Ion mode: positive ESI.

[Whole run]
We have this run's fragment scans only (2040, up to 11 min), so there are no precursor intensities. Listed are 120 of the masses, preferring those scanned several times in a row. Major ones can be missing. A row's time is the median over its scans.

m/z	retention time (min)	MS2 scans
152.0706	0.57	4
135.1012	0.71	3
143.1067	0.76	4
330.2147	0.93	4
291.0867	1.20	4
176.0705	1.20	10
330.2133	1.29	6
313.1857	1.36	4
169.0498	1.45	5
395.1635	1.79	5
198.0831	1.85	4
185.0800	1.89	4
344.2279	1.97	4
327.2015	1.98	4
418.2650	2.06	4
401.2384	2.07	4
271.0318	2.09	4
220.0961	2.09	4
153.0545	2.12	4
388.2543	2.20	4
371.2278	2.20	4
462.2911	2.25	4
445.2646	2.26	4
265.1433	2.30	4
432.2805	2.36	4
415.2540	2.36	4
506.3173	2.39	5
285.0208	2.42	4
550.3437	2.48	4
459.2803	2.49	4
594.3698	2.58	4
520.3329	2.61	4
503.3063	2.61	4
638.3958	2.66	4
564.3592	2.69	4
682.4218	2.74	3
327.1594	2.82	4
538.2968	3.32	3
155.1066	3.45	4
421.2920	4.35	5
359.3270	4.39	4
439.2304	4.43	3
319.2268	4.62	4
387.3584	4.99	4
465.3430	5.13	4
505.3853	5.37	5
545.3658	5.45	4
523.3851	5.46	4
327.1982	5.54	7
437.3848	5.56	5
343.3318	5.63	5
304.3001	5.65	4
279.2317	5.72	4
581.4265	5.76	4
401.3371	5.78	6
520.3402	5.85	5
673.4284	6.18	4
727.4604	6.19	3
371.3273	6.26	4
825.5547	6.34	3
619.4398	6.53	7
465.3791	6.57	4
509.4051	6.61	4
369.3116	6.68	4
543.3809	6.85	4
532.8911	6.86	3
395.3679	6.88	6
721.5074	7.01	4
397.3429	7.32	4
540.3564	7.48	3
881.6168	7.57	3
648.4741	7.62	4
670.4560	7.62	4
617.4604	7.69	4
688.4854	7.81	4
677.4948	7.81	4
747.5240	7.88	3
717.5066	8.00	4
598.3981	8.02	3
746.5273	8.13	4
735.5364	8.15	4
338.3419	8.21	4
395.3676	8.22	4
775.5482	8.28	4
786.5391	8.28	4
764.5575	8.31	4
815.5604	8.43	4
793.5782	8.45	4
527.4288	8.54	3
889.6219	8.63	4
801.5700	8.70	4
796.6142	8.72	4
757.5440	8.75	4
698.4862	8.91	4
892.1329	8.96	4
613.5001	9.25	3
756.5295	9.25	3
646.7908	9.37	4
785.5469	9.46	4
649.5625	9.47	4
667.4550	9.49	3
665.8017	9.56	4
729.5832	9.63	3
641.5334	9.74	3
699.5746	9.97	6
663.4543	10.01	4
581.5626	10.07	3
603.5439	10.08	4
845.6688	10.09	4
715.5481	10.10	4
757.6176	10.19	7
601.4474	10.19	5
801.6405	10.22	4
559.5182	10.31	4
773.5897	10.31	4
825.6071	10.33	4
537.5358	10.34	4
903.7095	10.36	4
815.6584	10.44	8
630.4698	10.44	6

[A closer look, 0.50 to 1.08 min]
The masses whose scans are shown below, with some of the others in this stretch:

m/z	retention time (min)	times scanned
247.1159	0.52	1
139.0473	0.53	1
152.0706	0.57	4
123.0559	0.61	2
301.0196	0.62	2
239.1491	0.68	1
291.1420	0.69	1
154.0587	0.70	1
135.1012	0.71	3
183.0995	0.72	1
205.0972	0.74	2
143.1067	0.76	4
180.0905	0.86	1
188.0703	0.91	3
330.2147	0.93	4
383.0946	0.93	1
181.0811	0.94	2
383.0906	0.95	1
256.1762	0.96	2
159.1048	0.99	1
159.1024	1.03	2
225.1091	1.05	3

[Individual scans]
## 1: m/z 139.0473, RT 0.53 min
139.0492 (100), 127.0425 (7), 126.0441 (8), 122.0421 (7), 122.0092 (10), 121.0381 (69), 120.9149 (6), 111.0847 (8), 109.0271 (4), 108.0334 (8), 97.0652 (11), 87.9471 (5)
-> Tentative formulas, best first: C4H8N2NaO2+ 0.10.

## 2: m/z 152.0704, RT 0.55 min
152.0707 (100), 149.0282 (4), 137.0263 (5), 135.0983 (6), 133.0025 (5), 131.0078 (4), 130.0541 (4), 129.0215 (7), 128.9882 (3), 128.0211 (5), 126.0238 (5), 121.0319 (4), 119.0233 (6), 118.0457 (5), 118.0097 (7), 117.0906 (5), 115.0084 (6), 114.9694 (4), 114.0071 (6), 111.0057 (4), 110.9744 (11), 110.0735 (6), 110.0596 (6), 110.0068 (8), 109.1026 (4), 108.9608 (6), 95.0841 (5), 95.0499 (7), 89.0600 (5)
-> Ion formula C8H10NO2+; adduct and structure open.

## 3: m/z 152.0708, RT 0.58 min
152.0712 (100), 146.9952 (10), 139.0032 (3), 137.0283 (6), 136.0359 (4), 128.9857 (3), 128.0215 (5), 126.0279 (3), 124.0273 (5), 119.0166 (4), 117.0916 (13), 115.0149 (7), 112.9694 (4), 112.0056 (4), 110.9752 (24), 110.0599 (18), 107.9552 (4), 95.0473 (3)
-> Ion C8H10NO2+, likely [M+H]+ of C8H9NO2; structure open.

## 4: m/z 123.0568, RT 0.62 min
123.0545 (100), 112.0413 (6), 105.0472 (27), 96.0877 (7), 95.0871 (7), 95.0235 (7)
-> Neutral losses: H2O to 105.0472. Low-mass fragments fit 95.0235 C4H3N2O+. Tentative formulas, best first: C5H12ClO+ 0.19.

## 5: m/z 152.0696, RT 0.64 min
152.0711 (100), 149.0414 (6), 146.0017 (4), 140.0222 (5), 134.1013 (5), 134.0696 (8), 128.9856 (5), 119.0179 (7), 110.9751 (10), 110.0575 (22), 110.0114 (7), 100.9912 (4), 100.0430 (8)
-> Best ion formula, uncertain: C8H10NO2+. A better scan would help confirm this.

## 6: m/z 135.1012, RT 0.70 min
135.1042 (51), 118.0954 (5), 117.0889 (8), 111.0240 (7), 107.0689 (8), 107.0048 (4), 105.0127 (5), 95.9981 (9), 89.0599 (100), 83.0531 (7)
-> Neutral losses: C2H6O to 89.0599. Low-mass fragments fit 89.0599 C4H9O2+. Tentative formulas, best first: C6H15O3+ 0.67. The first would be C6H14O3 as [M+H]+.

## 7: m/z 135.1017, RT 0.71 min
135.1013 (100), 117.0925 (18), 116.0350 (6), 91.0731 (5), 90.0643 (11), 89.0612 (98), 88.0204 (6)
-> Ion formula C6H15O3+; adduct and structure open. A better scan would help confirm this.

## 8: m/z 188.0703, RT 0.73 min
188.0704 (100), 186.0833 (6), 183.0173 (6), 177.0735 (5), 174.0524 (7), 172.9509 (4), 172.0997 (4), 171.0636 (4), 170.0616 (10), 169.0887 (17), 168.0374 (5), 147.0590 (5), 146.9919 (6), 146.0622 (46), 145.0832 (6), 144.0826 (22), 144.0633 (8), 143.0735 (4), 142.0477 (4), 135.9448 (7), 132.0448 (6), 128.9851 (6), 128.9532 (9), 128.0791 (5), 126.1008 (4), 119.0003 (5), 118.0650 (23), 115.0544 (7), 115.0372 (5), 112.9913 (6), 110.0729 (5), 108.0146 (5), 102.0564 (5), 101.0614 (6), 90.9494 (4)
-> Ion formula C11H10NO2+; adduct and structure open.

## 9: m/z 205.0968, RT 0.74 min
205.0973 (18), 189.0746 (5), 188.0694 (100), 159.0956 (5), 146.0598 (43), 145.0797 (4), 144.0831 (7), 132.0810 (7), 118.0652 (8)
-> Ion C11H13N2O2+, likely [M+H]+ of C11H12N2O2; structure open. A better scan would help confirm this. Confidence 0.84.
Peak assignments:
118.0652 = C8H8N+
132.0810 = C9H10N+
146.0598 = C9H8NO+
188.0694 = C11H10NO2+
205.0973 = C11H13N2O2+ precursor
Chance of each structure for C11H12N2O2 [M+H]+:
2-(1H-indol-3-ylmethylamino)acetic acid, O=C(O)CNCc1c[nH]c2ccccc12: 19%
Tryptophan, NC(Cc1c[nH]c2ccccc12)C(=O)O: 12%
other: 69%

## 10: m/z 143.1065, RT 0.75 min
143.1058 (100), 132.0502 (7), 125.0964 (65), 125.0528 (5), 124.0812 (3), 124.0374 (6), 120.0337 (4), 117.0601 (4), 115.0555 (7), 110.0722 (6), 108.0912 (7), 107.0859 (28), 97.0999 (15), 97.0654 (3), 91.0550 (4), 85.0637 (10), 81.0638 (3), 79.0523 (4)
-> Ion C8H15O2+, likely [M+H]+ of C8H14O2; structure open. A better scan would help confirm this. Confidence 0.74.
Peak assignments:
85.0637 = C5H9O+
91.0550 = C7H7+
97.0654 = C6H9O+
107.0859 = C8H11+
125.0964 = C8H13O+
143.1058 = C8H15O2+ precursor

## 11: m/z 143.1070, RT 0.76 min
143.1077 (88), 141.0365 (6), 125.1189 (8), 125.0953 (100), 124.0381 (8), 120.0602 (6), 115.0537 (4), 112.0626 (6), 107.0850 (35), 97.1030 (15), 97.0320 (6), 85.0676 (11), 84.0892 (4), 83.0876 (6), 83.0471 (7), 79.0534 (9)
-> Ion C8H15O2+, likely [M+H]+ of C8H14O2; structure open. A better scan would help confirm this. Confidence 0.75.
Peak assignments:
79.0534 = C6H7+
107.0850 = C8H11+
125.0953 = C8H13O+
143.1077 = C8H15O2+ precursor
Chance of each structure for C8H14O2 [M+H]+:
CCCC1CCCC(=O)O1: 25%
4,6-dimethyloxepan-2-one, CC1COC(=O)CC(C)C1: 11%
gamma-Octanolactone, CCCCC1CCC(=O)O1: 6%
other: 58%

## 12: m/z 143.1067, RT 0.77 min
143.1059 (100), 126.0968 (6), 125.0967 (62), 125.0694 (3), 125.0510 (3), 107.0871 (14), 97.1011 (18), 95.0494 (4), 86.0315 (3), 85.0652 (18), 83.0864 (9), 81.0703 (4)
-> Ion C8H15O2+, likely [M+H]+ of C8H14O2; structure open. Confidence 0.77.
Peak assignments:
81.0703 = C6H9+
83.0864 = C6H11+
85.0652 = C5H9O+
95.0494 = C6H7O+
97.1011 = C7H13+
125.0967 = C8H13O+
143.1059 = C8H15O2+ precursor

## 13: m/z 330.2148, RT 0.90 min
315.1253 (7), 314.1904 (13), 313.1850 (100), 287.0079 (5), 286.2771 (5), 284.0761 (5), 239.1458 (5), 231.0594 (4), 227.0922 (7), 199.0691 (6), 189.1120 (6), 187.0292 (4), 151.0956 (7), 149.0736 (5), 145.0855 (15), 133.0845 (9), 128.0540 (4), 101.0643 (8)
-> No confident match or formula.

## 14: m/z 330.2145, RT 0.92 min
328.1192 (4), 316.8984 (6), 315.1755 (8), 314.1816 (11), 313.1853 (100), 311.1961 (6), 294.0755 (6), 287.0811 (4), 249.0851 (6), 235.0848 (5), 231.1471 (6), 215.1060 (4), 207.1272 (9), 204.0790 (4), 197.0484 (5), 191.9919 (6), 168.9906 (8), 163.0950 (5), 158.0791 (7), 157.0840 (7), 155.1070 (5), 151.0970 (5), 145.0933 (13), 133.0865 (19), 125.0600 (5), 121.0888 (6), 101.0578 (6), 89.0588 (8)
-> Low-mass fragments fit 155.1070 C9H15O2+, 125.0600 C7H9O2+, 89.0588 C4H9O2+.

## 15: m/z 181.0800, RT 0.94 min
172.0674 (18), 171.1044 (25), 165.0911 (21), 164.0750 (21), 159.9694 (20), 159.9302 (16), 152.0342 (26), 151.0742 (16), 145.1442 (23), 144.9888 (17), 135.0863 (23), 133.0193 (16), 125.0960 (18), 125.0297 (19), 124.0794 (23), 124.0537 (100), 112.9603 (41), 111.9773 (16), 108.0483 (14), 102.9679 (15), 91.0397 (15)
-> Not annotated.

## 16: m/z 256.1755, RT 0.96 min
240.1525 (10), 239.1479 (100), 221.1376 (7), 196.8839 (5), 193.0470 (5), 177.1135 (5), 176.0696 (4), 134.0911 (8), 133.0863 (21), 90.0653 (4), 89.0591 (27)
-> [M+NH4]+ of C10H22O6, probably pentaethylene glycol, OCCOCCOCCOCCOCCO. A better scan would help confirm this. Confidence 0.82.
Peak assignments:
89.0591 = C4H9O2+ (piece *CCOCCO)
221.1376 = C10H21O5+
239.1479 = C10H23O6+
Chance of each structure for C10H22O6 [M+NH4]+:
pentaethylene glycol, OCCOCCOCCOCCOCCO: 82%
other: 18%

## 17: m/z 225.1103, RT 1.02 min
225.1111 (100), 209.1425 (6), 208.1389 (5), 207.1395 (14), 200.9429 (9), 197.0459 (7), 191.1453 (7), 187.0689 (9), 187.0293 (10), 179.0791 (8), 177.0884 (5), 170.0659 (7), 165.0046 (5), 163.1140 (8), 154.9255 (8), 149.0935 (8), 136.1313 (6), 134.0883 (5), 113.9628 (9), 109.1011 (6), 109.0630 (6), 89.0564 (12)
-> Best ion formula, uncertain: C10H18NaO4+. A better scan would help confirm this.

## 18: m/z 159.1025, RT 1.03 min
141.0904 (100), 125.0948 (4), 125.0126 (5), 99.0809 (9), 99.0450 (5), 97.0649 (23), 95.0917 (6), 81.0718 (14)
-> Ion C8H15O3+, likely [M+H]+ of C8H14O3; structure open. Confidence 0.86.
Peak assignments:
97.0649 = C6H9O+
99.0450 = C5H7O2+
99.0809 = C6H11O+
141.0904 = C8H13O2+

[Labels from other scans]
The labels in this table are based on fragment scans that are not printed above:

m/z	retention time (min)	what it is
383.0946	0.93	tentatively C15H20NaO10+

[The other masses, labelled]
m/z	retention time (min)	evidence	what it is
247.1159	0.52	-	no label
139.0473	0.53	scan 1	no label
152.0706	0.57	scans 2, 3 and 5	probably C8H9NO2 [M+H]+
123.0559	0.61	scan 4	no label
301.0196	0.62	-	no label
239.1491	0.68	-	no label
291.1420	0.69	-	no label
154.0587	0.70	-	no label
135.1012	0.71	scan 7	probably C6H15O3+
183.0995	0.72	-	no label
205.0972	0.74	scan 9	probably C11H12N2O2 [M+H]+
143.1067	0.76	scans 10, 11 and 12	probably C8H14O2 [M+H]+
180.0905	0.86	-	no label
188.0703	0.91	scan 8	probably C11H10NO2+
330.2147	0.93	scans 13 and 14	no label
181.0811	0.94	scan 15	no label
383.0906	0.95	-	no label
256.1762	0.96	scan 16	likely pentaethylene glycol, C10H22O6 [M+NH4]+, usually a lab contaminant
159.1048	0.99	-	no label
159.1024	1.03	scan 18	probably C8H14O3 [M+H]+
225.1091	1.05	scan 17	tentatively C10H18NaO4+